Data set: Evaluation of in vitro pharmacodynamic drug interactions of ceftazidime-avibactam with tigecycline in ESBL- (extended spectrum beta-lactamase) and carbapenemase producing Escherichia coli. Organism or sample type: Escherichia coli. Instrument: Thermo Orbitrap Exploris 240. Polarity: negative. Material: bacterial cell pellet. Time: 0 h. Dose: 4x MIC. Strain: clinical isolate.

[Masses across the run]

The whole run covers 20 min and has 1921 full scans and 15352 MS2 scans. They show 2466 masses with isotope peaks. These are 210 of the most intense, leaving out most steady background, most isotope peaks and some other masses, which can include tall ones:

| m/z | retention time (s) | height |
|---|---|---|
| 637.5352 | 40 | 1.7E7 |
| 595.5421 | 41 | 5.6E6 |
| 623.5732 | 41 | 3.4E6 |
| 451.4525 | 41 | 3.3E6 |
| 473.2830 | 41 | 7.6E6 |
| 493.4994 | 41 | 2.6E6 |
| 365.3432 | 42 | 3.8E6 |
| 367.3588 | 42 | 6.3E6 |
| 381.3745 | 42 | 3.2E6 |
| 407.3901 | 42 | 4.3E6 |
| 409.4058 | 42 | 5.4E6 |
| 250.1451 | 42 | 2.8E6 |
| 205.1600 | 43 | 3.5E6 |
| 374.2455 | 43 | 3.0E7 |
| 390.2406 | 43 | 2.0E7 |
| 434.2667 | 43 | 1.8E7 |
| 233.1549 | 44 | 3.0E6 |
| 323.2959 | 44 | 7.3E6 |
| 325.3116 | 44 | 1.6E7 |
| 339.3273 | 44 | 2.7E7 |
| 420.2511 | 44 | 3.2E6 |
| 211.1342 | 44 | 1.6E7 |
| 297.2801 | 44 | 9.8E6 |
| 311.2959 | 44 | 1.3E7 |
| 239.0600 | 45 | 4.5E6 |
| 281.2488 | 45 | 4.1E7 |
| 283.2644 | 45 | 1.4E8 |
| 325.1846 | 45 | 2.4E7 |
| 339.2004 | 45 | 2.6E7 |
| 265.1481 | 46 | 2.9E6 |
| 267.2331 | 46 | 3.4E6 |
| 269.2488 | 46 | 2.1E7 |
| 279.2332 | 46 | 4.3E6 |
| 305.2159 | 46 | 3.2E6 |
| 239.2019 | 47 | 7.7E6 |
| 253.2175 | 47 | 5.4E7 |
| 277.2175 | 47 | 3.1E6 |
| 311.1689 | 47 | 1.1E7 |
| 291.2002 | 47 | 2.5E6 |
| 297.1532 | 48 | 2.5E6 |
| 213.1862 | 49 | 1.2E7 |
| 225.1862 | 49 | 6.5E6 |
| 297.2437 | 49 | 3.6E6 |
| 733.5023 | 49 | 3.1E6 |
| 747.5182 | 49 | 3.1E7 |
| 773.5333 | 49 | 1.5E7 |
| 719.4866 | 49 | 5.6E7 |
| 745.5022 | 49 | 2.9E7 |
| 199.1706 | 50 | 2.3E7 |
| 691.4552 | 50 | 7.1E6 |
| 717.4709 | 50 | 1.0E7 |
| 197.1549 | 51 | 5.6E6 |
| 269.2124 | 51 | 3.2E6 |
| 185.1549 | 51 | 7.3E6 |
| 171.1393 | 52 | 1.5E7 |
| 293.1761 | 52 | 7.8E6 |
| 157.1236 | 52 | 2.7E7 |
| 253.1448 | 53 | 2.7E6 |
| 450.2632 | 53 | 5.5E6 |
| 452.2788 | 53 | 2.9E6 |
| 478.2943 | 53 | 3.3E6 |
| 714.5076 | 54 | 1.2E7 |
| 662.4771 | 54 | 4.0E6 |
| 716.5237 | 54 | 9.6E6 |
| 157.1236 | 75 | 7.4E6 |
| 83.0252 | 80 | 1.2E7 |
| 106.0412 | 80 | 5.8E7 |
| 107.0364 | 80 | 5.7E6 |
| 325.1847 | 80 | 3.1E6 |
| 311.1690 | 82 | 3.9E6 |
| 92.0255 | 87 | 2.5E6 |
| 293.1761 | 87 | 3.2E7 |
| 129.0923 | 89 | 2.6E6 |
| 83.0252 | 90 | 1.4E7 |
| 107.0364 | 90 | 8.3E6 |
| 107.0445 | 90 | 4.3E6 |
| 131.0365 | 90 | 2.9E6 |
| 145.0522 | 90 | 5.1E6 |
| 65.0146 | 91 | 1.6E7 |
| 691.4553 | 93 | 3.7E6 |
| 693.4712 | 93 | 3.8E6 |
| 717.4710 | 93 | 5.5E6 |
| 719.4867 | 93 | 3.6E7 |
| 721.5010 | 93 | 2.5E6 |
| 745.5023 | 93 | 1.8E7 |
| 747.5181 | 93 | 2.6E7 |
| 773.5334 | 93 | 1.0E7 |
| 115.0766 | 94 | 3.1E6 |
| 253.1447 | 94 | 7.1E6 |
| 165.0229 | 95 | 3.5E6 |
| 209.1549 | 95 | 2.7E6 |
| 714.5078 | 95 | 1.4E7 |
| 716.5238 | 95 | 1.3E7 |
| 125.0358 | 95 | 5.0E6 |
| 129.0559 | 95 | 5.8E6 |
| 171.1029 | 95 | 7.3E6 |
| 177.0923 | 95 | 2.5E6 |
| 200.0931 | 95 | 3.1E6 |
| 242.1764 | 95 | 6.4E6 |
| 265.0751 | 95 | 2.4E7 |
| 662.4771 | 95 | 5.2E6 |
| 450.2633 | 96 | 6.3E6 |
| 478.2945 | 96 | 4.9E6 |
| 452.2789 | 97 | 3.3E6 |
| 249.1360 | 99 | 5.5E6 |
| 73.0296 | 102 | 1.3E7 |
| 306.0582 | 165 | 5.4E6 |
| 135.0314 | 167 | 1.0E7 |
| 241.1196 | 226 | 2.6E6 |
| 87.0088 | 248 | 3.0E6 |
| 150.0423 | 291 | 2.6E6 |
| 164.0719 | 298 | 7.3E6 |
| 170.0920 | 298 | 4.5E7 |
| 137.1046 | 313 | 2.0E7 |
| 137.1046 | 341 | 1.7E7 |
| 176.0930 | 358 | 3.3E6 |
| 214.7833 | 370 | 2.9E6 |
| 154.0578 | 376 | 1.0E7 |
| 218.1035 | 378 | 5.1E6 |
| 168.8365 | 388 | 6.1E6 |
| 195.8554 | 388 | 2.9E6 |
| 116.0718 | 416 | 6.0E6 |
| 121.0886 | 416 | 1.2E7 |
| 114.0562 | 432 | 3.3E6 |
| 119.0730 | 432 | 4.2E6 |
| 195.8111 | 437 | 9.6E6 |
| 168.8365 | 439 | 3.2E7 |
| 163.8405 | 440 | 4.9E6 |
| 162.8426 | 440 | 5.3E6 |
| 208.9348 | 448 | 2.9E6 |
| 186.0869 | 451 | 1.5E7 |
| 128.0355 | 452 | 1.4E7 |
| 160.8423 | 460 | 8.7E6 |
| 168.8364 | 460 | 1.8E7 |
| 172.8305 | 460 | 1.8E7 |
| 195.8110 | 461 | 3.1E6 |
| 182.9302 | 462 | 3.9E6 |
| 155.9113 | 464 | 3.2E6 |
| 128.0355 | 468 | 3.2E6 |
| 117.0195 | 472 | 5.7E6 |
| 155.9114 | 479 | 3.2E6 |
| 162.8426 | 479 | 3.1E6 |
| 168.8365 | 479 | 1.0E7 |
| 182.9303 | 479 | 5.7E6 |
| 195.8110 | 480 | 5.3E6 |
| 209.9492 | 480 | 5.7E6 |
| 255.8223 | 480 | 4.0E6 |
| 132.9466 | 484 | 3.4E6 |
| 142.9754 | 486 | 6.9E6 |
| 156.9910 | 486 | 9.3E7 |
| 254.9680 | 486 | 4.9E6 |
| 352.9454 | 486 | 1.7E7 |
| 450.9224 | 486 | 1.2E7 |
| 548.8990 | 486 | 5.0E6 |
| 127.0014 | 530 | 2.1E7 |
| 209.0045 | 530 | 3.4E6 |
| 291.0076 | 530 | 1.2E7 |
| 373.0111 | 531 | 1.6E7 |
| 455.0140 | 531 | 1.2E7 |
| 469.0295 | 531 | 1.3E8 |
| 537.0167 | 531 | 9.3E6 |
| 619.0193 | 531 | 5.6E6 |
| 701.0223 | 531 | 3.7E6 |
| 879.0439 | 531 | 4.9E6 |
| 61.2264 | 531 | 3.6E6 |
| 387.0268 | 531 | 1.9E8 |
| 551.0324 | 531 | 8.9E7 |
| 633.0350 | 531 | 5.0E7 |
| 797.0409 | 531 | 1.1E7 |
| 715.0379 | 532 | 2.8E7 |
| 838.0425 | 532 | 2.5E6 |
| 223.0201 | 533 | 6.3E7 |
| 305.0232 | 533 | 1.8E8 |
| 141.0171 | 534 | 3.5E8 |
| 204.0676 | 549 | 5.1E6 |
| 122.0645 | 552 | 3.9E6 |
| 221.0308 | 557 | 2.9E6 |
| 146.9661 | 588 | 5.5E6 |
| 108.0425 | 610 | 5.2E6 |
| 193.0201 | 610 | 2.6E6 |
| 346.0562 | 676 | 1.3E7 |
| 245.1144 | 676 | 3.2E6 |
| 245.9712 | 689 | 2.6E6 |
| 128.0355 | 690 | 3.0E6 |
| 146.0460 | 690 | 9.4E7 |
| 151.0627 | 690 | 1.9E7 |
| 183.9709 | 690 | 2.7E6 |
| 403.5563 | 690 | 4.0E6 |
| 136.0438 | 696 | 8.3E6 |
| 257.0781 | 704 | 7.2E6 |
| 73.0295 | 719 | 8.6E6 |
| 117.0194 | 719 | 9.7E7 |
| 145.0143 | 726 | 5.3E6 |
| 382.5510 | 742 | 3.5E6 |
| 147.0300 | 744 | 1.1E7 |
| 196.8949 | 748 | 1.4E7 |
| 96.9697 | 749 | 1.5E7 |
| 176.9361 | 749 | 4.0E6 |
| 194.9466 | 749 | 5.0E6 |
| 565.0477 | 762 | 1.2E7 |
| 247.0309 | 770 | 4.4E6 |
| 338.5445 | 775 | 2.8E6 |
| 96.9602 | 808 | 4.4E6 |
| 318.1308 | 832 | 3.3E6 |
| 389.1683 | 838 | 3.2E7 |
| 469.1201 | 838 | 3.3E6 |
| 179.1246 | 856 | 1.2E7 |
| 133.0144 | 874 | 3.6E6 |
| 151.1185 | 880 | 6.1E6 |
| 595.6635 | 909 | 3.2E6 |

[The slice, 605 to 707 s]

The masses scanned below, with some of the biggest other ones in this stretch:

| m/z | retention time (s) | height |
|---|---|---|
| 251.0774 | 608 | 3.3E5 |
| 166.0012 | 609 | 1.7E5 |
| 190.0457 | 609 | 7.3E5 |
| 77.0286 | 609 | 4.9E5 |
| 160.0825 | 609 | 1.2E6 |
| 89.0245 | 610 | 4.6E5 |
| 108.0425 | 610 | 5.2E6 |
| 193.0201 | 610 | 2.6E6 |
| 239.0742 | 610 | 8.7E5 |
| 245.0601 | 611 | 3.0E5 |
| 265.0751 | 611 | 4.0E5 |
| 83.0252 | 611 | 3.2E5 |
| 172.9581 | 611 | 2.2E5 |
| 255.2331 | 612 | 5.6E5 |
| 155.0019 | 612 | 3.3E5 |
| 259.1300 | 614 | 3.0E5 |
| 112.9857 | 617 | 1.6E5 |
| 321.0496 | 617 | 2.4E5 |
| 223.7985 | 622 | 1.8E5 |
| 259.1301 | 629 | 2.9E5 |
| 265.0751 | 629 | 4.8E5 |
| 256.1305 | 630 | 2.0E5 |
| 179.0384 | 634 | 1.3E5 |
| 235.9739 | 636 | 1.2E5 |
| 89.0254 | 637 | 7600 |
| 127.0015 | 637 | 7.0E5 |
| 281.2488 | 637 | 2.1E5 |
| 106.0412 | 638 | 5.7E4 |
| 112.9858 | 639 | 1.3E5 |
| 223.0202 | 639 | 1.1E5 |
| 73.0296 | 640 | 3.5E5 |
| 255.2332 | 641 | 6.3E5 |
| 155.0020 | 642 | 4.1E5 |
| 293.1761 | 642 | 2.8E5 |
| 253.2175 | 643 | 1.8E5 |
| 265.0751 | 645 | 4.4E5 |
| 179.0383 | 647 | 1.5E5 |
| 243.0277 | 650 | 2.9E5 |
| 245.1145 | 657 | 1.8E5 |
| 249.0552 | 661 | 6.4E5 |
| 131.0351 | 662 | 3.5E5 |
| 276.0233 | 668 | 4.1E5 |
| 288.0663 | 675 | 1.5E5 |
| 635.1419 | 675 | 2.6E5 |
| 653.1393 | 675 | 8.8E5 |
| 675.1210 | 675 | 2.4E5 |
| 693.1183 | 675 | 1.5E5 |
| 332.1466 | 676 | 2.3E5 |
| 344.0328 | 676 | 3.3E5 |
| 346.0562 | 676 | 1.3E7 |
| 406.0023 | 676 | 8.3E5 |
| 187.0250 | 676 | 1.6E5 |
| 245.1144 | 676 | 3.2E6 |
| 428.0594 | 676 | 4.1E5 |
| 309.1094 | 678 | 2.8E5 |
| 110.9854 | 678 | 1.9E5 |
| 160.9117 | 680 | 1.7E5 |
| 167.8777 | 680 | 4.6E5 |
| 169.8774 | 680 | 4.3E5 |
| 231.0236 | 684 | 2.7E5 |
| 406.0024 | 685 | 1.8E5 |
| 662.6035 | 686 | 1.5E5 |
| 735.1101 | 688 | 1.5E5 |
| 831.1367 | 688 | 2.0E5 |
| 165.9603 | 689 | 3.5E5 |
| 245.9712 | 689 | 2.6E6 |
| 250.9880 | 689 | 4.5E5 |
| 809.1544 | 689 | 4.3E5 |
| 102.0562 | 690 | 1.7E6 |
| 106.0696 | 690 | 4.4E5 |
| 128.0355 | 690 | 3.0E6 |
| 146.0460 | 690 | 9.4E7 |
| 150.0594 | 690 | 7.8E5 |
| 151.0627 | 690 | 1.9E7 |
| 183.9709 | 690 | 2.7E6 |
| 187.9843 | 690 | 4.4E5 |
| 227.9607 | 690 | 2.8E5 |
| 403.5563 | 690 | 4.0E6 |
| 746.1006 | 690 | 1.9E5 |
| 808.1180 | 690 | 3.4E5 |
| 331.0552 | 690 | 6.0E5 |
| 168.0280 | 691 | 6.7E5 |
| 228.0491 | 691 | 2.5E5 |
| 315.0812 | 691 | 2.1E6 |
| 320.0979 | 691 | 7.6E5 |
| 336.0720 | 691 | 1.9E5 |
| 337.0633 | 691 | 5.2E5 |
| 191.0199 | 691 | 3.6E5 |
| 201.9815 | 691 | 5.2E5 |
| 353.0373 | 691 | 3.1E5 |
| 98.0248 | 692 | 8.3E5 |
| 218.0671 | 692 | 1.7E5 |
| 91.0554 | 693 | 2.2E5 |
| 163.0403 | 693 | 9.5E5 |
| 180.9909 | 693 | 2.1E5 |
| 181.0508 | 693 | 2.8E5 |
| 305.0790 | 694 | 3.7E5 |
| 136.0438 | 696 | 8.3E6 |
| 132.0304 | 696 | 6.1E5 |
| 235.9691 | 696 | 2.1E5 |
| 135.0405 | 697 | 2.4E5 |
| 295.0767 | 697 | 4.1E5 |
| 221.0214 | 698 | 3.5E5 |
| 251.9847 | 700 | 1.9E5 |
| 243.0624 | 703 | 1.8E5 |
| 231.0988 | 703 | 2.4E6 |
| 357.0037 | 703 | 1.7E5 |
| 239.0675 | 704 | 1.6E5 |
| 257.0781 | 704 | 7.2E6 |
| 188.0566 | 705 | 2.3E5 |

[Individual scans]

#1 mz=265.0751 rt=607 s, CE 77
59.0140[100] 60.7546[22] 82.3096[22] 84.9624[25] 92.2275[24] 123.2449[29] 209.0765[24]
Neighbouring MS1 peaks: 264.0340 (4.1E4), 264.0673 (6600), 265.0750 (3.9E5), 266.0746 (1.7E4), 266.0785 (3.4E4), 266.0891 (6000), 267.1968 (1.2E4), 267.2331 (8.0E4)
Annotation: Ion formula probably C10H17O6S-. Much of the strong signal is not assigned to this ion.

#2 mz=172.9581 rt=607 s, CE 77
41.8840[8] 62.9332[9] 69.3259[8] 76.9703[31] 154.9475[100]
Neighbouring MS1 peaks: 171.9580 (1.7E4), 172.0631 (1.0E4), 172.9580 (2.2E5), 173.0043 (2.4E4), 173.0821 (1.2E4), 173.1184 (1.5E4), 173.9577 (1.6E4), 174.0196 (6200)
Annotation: Composition C2H5O5S2-; not identified further. A better scan would help confirm this. (p = 0.96).
Assigned peaks:
- 154.9475 C2H3O4S2-
- 76.9703 CHO2S-

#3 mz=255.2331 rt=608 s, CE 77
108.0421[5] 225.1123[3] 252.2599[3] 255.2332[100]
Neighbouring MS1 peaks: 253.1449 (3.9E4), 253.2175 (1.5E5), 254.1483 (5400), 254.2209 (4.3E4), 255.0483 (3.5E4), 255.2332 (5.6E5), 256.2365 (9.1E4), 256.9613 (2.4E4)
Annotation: Composition C16H31O2-; not identified further.

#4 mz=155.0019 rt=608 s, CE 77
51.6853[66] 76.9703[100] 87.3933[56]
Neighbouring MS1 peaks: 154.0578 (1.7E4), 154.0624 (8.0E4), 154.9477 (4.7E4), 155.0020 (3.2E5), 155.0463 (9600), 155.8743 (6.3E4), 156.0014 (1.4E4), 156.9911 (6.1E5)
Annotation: Ion formula probably C3H7O5S-. A better scan would help confirm this.

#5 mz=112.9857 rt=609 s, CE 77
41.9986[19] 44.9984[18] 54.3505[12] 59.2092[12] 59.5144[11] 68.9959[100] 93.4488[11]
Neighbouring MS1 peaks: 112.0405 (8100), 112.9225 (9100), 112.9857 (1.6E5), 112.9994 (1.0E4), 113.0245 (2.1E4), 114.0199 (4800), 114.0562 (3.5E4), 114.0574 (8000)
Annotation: Tentatively Trifluoroacetic acid, O=C(O)C(F)(F)F or a related isomer (C2HF3O2, [M-H]-). (p = 0.52). Likely class: Carboxylic acids and derivatives.
Assigned peaks:
- 68.9959 CF3-
Structure candidates for C2HF3O2 [M-H]-, most likely first:
- Trifluoroacetic acid, O=C(O)C(F)(F)F 49%
- something else 51%

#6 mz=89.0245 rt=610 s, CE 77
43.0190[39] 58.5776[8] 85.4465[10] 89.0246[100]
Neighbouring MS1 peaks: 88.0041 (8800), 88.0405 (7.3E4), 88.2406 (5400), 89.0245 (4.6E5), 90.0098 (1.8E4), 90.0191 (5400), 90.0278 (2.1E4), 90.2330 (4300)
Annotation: Composition C3H5O3-; not identified further. A better scan would help confirm this. (p = 0.98).
Assigned peaks:
- 89.0246 precursor
- 43.0190 C2H3O-

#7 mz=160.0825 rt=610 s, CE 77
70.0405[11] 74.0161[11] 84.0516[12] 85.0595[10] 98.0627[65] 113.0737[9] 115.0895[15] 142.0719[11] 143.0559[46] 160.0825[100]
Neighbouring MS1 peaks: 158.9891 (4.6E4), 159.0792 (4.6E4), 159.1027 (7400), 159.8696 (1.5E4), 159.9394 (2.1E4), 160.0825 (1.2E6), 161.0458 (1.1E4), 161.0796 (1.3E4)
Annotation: Losses from the precursor: NH3 to 143.0559, H2O to 142.0719.

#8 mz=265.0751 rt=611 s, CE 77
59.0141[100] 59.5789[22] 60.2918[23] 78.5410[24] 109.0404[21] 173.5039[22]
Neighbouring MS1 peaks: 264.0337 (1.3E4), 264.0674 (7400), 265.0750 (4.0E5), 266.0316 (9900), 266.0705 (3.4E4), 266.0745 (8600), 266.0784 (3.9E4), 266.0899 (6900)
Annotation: Composition C10H17O6S-; not identified further. A better scan would help confirm this. Much of the strong signal is not assigned to this ion.

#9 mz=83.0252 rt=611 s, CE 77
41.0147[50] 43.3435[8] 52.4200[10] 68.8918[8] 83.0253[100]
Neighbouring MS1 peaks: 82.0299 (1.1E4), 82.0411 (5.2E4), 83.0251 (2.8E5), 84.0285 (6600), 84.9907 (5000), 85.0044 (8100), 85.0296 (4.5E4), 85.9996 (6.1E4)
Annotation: Ion C3H3N2O-, likely [M-H]- of C3H4N2O; structure open. A better scan would help confirm this. (p = 0.73).
Structure candidates for C3H4N2O [M-H]-, most likely first:
- 1,3-Dihydroimidazol-2-one, O=c1[nH]cc[nH]1 26%
- Cyanoacetamide, N#CCC(N)=O 6%
- something else 68%

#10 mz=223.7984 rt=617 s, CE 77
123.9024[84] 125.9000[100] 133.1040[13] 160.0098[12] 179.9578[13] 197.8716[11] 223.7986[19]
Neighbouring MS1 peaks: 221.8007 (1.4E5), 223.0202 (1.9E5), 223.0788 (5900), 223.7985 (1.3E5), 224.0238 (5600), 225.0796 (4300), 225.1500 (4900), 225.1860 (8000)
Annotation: Likely inorganic or metal-containing ion. (p = 0.65)

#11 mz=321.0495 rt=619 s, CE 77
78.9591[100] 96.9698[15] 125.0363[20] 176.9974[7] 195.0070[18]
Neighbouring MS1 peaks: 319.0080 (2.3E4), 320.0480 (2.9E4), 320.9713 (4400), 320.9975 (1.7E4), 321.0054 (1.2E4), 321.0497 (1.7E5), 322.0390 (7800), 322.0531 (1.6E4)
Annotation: [M-H]- of Thymidine 5'-monophosphate (C10H15N2O8P); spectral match. Cc1cn(C2CC(O)C(COP(=O)(O)O)O2)c(=O)[nH]c1=O. Belongs to Nucleosides, nucleotides, and analogues / Pyrimidine nucleotides.
Assigned peaks:
- 195.0070 C5H8O6P- (piece *C1CC(O)C(COP(=O)(O)O)O1)
- 125.0363 C5H5N2O2- (piece *n1cc(C)c(=O)[nH]c1=O)
- 96.9698 H2O4P- dihydrogen phosphate
- 78.9591 O3P- metaphosphate

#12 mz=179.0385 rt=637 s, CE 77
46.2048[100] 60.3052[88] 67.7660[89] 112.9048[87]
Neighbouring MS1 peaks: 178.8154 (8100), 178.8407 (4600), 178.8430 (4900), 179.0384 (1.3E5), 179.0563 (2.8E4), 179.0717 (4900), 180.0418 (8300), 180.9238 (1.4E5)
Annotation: Ion formula probably C6H11O4S-. A better scan would help confirm this. Much of the strong signal is not assigned to this ion.

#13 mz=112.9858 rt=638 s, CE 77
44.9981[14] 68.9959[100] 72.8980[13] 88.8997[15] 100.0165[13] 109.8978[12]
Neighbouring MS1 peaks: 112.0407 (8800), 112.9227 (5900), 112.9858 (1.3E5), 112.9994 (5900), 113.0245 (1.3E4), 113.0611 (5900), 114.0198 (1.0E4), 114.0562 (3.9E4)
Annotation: Tentatively Trifluoroacetic acid, O=C(O)C(F)(F)F (C2HF3O2, [M-H]-). (p = 0.53).
Assigned peaks:
- 68.9959 CF3-
Structure candidates for C2HF3O2 [M-H]-, most likely first:
- Trifluoroacetic acid, O=C(O)C(F)(F)F 53%
- something else 47%

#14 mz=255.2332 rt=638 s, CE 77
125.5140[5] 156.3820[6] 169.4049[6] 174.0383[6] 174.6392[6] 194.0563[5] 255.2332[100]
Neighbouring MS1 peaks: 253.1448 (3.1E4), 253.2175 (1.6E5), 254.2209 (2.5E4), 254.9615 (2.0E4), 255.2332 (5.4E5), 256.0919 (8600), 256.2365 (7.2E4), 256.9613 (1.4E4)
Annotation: Ion formula probably C16H31O2-. A better scan would help confirm this.

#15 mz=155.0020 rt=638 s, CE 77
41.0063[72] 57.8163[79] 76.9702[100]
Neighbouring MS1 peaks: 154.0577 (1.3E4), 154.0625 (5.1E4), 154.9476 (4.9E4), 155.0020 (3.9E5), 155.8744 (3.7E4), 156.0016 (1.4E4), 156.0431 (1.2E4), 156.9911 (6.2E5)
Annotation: Ion formula probably C3H7O5S-. A better scan would help confirm this.

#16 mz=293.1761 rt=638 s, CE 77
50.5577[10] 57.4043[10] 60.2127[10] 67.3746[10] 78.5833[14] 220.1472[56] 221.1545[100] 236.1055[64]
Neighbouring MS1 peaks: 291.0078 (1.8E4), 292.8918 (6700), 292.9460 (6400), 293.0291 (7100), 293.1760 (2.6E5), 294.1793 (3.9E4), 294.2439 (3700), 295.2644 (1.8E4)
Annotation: Ion C17H25O4-, likely [M-H]- of C17H26O4; structure open. (p = 0.98).
Assigned peaks:
- 236.1055 C13H16O4-•
- 221.1545 C14H21O2-
- 220.1472 C14H20O2-•
Structure candidates for C17H26O4 [M-H]-, most likely first:
- CC(C)(C)C1=CC(O)(CCC(=O)O)C=C(C(C)(C)C)C1=O 36%
- CCOC(=O)C1=CC(O)(C(C)(C)C)C(=O)C(C(C)(C)C)=C1 4%
- (3,5-ditert-butyl-4-hydroxyphenyl) 3-hydroxypropanoate, CC(C)(C)c1cc(OC(=O)CCO)cc(C(C)(C)C)c1O 4%
- something else 56%

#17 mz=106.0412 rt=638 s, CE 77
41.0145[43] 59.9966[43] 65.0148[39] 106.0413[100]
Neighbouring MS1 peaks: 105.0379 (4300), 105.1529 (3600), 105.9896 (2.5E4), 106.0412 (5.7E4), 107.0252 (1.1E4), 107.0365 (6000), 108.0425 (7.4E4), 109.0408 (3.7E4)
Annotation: Ion C5H4N3-, likely [M-H]- of C5H5N3; structure open. (p = 0.94).
Assigned peaks:
- 106.0413 precursor
- 65.0148 C3HN2-

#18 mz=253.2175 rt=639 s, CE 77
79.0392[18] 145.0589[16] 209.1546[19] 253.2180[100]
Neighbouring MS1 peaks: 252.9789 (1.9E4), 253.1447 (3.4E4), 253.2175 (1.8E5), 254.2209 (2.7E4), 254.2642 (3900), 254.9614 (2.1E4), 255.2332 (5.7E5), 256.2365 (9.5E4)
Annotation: A weak lead: FA 16:1, C16H30O2, [M-H]-.

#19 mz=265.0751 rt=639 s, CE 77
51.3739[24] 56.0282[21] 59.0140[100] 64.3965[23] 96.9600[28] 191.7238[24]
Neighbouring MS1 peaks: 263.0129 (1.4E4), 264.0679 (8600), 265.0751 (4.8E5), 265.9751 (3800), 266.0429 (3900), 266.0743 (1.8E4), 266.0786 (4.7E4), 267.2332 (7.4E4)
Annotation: Ion C10H17O6S-, likely [M-H]- of C10H18O6S; structure open. A better scan would help confirm this. (p = 0.73).
Assigned peaks:
- 96.9600 HO4S-
- 59.0140 C2H3O2-

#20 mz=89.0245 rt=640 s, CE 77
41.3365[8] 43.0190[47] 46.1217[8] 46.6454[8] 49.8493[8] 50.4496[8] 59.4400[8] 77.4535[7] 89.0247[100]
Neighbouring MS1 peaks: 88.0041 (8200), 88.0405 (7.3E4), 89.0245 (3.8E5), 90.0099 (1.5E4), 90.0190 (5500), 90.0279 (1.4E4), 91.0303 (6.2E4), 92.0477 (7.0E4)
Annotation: Composition C3H5O3-; not identified further. A better scan would help confirm this.

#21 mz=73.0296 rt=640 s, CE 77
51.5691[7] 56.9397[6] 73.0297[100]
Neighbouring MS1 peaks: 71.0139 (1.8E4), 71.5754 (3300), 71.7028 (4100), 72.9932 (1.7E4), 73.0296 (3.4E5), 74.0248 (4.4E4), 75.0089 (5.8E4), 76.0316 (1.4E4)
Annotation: Composition C3H5O2-; not identified further. A better scan would help confirm this.

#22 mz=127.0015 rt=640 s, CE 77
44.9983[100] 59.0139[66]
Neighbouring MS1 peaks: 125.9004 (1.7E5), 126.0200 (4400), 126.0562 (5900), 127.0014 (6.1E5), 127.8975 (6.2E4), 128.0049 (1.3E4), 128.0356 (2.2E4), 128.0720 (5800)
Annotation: Reads as salt cluster ion (C3H4O4Na-). (p = 0.97)

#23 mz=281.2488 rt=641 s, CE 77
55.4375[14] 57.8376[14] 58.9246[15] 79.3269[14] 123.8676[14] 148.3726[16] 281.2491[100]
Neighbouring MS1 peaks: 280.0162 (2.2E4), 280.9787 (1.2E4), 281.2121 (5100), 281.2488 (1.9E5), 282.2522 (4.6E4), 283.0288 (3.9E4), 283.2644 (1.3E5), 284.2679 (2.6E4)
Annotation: Ion formula probably C18H33O2-. A better scan would help confirm this.

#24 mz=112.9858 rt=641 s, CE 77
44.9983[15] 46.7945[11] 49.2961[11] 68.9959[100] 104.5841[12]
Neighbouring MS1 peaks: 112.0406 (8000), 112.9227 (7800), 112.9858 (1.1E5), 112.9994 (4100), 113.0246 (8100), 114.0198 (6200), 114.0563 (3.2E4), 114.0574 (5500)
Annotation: Tentatively Trifluoroacetic acid, O=C(O)C(F)(F)F or a related isomer (C2HF3O2, [M-H]-). (p = 0.52). Likely class: Carboxylic acids and derivatives.
Assigned peaks:
- 68.9959 CF3-
Structure candidates for C2HF3O2 [M-H]-, most likely first:
- Trifluoroacetic acid, O=C(O)C(F)(F)F 49%
- something else 51%

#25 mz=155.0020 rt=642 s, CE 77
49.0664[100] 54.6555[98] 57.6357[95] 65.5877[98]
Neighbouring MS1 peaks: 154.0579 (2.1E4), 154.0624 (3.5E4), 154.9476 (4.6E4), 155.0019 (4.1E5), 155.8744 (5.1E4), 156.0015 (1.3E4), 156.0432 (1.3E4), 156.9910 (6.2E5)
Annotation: Ion formula probably C3H7O5S-. A better scan would help confirm this.

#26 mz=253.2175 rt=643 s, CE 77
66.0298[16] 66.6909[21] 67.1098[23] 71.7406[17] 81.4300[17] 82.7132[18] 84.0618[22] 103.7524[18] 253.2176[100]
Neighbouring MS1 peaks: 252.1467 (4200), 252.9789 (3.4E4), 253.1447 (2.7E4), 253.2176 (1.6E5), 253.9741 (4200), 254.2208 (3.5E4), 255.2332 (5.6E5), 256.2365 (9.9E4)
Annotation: Composition C16H29O2-; not identified further. A better scan would help confirm this. Much of the strong signal is not assigned to this ion.

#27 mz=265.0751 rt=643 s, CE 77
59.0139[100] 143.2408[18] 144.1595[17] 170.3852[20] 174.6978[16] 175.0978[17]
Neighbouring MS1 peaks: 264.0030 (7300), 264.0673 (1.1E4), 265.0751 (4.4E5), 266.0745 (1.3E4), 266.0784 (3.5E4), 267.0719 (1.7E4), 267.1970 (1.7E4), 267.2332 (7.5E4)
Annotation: Ion formula probably C10H17O6S-. A better scan would help confirm this. (p = 0.87).
Assigned peaks:
- 175.0978 C8H15O4-
- 59.0139 C2H3O2-

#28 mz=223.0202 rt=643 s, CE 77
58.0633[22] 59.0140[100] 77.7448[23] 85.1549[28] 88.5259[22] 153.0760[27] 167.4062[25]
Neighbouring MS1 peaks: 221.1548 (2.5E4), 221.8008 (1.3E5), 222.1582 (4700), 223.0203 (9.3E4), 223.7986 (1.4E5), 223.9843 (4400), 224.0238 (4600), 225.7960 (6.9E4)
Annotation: Reads as salt cluster ion (C6H9O6Na2-). A better scan would help confirm this. (p = 0.95)

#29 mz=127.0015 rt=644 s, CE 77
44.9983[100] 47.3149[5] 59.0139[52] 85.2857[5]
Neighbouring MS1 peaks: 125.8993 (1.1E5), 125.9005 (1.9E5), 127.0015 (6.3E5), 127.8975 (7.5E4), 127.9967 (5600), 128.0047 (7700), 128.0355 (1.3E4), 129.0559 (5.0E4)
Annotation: Reads as salt cluster ion (C3H4O4Na-). (p = 0.97)

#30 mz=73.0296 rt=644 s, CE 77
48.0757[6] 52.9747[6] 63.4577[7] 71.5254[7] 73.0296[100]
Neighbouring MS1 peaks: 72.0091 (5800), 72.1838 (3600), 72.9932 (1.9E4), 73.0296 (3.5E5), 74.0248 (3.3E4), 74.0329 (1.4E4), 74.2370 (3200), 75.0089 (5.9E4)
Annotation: Composition C3H5O2-; not identified further. A better scan would help confirm this.

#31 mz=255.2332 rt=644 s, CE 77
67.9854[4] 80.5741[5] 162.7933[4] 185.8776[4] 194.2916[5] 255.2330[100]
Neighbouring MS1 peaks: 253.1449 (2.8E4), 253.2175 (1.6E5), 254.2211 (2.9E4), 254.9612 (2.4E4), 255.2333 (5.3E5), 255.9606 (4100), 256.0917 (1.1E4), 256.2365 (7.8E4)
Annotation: Composition C16H31O2-; not identified further. A better scan would help confirm this.

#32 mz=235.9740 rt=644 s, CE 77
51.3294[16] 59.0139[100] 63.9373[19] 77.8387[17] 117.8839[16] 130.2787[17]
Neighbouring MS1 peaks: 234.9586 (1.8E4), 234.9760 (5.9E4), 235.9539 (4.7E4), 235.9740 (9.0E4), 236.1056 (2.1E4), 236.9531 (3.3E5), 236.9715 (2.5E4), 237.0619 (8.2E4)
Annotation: Likely inorganic or metal-containing ion. A better scan would help confirm this. (p = 0.78)

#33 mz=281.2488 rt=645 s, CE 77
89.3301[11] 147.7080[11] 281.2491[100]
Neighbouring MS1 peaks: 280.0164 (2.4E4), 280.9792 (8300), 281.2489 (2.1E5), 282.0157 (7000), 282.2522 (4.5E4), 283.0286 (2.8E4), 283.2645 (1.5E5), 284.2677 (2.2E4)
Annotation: Composition C18H33O2-; not identified further. A better scan would help confirm this.

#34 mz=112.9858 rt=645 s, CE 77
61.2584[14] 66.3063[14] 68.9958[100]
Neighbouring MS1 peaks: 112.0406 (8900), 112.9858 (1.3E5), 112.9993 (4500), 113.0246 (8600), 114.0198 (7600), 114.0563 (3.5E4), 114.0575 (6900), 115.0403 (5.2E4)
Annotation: Ion C2F3O2-, likely [M-H]- of C2HF3O2; structure open. (p = 0.89). Likely class: Carboxylic acids and derivatives. A better scan would help confirm this.
Assigned peaks:
- 68.9958 CF3-
Structure candidates for C2HF3O2 [M-H]-, most likely first:
- Trifluoroacetic acid, O=C(O)C(F)(F)F 43%
- 2,2-difluoro-2-hydroxyacetyl fluoride, O=C(F)C(O)(F)F 8%
- 3,3,4-trifluorodioxetane, FC1OOC1(F)F 4%
- something else 45%

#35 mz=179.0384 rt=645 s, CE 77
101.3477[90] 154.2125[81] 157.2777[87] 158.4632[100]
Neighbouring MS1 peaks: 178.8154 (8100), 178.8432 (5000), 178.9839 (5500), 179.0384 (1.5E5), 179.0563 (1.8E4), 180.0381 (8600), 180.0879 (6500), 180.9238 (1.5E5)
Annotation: Ion formula probably C6H11O4S-. A better scan would help confirm this. Much of the strong signal is not assigned to this ion.

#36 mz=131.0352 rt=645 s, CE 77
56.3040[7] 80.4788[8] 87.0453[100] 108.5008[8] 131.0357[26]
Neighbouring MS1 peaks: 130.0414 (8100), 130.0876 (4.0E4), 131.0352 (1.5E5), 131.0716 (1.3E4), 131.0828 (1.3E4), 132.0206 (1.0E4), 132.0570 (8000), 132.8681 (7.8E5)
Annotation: Composition C5H7O4-; not identified further. (p = 0.98). Likely class: Fatty Acyls. A better scan would help confirm this.
Assigned peaks:
- 131.0357 precursor
- 87.0453 C4H7O2-

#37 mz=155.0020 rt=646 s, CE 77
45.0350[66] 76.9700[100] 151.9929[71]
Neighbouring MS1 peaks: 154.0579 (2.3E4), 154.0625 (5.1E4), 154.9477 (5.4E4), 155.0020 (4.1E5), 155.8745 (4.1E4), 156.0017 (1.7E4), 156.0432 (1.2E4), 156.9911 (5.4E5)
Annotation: Ion formula probably C3H7O5S-. (p = 0.89).
Assigned peaks:
- 76.9700 CHO2S-
- 45.0350 C2H5O-
Structure candidates for C3H8O5S [M-H]-, most likely first:
- methyl 2,2-dihydroxyethanesulfonate, COS(=O)(=O)CC(O)O 8%
- 2-hydroxypropan-2-yl hydrogen sulfate, CC(C)(O)OS(=O)(=O)O 4%
- 2,3-dihydroxypropyl hydrogen sulfite, O=S(O)OCC(O)CO 3%
- something else 85%

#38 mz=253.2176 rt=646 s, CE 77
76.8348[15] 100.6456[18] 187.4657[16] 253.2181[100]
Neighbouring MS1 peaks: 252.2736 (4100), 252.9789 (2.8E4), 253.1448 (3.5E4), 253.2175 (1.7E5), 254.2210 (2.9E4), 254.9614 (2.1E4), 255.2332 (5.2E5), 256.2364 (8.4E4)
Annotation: Composition C16H29O2-; not identified further. A better scan would help confirm this.

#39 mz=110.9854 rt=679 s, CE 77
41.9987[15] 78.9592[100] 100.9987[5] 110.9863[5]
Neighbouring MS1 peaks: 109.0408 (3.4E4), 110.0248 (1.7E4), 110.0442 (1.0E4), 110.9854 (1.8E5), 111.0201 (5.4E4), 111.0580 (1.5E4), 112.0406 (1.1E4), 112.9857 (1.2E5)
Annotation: Ion CH4O4P-, likely [M-H]- of CH5O4P; structure open. (p = 0.97).
Assigned peaks:
- 110.9863 precursor
- 78.9592 O3P-
Structure candidates for CH5O4P [M-H]-, most likely first:
- Methyl dihydrogen phosphate, COP(=O)(O)O 41%
- (Hydroxymethyl)phosphonic acid, O=P(O)(O)CO 20%
- something else 39%

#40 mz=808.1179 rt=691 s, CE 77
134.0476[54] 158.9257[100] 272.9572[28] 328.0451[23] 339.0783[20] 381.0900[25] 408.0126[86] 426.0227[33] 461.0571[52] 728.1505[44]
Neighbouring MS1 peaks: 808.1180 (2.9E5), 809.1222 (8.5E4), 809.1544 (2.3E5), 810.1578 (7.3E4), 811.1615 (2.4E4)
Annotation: Neutral formula C23H38N7O17P3S ([M-H]-); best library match Acetyl-CoA, SMILES CC(=O)SCCNC(=O)CCNC(=O)C(O)C(C)(C)COP(=O)(O)OP(=O)(O)OCC1OC(n2cnc3c(N)ncnc32)C(O)C1OP(=O)(O)O.
Assigned peaks:
- 134.0476 C5H4N5- deprotonated adenine

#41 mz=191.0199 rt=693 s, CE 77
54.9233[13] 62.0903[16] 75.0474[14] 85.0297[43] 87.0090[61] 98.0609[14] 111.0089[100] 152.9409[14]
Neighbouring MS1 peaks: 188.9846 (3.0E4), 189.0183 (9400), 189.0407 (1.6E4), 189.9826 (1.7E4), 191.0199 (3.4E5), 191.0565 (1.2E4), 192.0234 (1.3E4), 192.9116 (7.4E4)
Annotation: Composition C6H7O7-; not identified further. (p = 1.00). Likely class: Carboxylic acids and derivatives.
Assigned peaks:
- 111.0089 C5H3O3-
- 87.0090 C3H3O3-
- 85.0297 C4H5O2-

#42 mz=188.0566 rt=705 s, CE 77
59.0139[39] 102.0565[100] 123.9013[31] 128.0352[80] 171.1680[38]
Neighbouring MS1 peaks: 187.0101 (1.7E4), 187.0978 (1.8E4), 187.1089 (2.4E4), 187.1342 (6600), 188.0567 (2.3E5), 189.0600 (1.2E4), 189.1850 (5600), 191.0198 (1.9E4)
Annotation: Composition C7H10NO5-; not identified further. (p = 1.00).
Assigned peaks:
- 128.0352 C5H6NO3-
- 102.0565 C4H8NO2-
- 59.0139 C2H3O2-

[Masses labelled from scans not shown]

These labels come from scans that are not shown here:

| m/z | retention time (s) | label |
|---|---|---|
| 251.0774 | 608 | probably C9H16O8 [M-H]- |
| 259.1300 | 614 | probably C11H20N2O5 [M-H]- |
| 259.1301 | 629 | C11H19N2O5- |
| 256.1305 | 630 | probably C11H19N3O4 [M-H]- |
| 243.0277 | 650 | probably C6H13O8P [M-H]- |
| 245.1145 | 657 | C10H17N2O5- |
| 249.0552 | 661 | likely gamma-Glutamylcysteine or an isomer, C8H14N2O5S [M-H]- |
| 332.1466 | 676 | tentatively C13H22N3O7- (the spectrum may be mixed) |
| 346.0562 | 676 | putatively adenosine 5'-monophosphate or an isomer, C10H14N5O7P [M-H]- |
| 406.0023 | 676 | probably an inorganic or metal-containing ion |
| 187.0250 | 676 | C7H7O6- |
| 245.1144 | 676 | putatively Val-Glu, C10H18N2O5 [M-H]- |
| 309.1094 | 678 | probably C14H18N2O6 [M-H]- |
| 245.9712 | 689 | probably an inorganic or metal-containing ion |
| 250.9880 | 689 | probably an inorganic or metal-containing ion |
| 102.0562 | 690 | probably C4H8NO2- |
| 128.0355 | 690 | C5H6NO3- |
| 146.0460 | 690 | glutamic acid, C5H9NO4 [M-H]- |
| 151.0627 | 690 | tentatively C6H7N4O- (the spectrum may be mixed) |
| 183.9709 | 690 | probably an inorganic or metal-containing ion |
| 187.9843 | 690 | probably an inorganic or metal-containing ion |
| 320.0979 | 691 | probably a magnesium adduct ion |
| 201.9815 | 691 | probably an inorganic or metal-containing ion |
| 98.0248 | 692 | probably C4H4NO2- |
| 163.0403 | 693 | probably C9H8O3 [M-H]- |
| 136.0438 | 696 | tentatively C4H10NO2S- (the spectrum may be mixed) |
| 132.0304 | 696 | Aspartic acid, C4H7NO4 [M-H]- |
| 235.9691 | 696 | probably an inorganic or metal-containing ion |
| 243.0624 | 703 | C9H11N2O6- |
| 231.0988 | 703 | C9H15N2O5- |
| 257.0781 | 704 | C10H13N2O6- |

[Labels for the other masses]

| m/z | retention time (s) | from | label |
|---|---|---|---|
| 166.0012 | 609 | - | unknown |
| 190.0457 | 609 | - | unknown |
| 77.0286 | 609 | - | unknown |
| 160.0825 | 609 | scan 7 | unknown |
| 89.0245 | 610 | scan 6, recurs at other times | probably C3H5O3- (perhaps background, or a peak's tail) |
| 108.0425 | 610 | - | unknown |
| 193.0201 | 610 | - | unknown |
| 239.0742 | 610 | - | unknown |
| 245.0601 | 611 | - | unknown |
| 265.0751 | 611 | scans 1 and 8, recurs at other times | tentatively C10H17O6S- (the spectrum may be mixed) (perhaps background, or a peak's tail) |
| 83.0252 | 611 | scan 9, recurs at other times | probably C3H4N2O [M-H]- (perhaps background, or a peak's tail) |
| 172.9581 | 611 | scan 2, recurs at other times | probably C2H5O5S2- (perhaps background, or a peak's tail) |
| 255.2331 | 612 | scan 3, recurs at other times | probably C16H31O2- (perhaps background, or a peak's tail) |
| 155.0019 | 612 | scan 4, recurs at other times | tentatively C3H7O5S- (perhaps background, or a peak's tail) |
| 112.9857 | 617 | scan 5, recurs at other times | tentatively Trifluoroacetic acid or an isomer, C2HF3O2 [M-H]-, usually a lab contaminant (perhaps background, or a peak's tail) |
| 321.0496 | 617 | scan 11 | putatively Thymidine 5'-monophosphate, C10H15N2O8P [M-H]- |
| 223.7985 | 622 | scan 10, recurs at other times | probably an inorganic or metal-containing ion (perhaps background, or a peak's tail) |
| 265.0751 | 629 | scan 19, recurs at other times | probably C10H18O6S [M-H]- (perhaps background, or a peak's tail) |
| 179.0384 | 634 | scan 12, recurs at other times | tentatively C6H11O4S- (the spectrum may be mixed) (perhaps background, or a peak's tail) |
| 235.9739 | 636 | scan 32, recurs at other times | probably an inorganic or metal-containing ion (perhaps background, or a peak's tail) |
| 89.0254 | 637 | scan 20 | probably C3H5O3- |
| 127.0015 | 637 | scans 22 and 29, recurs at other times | probably a salt cluster ion (perhaps background, or a peak's tail) |
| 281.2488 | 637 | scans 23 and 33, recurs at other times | tentatively C18H33O2- (perhaps background, or a peak's tail) |
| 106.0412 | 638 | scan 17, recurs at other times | probably C5H5N3 [M-H]- (perhaps background, or a peak's tail) |
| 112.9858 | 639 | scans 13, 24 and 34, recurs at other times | tentatively Trifluoroacetic acid, C2HF3O2 [M-H]-, usually a lab contaminant (perhaps background, or a peak's tail) |
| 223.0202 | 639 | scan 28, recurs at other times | probably a salt cluster ion (perhaps background, or a peak's tail) |
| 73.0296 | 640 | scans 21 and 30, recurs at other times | probably C3H5O2- (perhaps background, or a peak's tail) |
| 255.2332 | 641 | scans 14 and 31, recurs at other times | tentatively C16H31O2- (perhaps background, or a peak's tail) |
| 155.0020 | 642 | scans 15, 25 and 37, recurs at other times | tentatively C3H7O5S- (perhaps background, or a peak's tail) |
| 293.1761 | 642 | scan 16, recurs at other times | probably C17H26O4 [M-H]- (perhaps background, or a peak's tail) |
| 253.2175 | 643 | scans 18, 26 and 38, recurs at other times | tentatively FA 16:1, C16H30O2 [M-H]- (perhaps background, or a peak's tail) |
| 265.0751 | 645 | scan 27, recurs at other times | tentatively C10H17O6S- (perhaps background, or a peak's tail) |
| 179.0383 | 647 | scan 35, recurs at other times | tentatively C6H11O4S- (the spectrum may be mixed) (perhaps background, or a peak's tail) |
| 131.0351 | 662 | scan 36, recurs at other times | probably C5H7O4- (perhaps background, or a peak's tail) |
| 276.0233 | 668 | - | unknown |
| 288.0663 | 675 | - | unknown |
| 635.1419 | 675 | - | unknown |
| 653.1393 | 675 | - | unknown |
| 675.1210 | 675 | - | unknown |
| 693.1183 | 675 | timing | probably [2M-H]- of the molecule that gives 346.0562 (putatively adenosine 5'-monophosphate or an isomer) |
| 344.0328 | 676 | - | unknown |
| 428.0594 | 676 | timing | probably [M-H+CH3COONa]- of the molecule that gives 346.0562 (putatively adenosine 5'-monophosphate or an isomer) |
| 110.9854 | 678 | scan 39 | probably CH5O4P [M-H]- |
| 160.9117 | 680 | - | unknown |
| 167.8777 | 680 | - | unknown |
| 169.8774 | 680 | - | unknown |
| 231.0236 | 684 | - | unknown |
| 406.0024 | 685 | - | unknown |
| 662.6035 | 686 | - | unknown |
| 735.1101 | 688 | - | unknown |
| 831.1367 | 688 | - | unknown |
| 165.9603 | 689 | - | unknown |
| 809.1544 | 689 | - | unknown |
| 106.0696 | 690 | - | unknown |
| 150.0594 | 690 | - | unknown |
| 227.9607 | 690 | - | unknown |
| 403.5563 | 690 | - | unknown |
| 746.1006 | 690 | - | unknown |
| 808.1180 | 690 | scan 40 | putatively Acetyl-CoA, C23H38N7O17P3S [M-H]- |
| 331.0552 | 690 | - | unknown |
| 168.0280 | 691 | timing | probably [M+Na-2H]- of the molecule that gives 146.0460 (glutamic acid) |
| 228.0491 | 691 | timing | probably [M-H+CH3COONa]- of the molecule that gives 146.0460 (glutamic acid) |
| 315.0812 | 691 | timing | probably [2M+Na-2H]- of the molecule that gives 146.0460 (glutamic acid) |
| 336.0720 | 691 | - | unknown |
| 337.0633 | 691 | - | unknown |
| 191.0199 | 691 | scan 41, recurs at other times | C6H7O7- (perhaps background, or a peak's tail) |
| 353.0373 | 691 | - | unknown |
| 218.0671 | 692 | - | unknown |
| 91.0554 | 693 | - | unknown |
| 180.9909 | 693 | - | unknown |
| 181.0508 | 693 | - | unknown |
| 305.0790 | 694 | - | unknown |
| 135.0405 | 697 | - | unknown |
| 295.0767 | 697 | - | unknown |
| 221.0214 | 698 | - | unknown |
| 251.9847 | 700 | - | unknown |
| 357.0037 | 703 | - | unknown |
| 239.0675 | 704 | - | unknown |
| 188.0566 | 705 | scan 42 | C7H10NO5- |

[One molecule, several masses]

- At 676 s, 3 masses probably come from one molecule, putatively adenosine 5'-monophosphate or an isomer (C10H14N5O7P): 346.0562 [M-H]-, 428.0594 [M-H+CH3COONa]- and 693.1183 [2M-H]-.
- At 690 s, 4 masses probably come from one molecule, glutamic acid (C5H9NO4): 146.0460 [M-H]-, 168.0280 [M+Na-2H]-, 228.0491 [M-H+CH3COONa]- and 315.0812 [2M+Na-2H]-.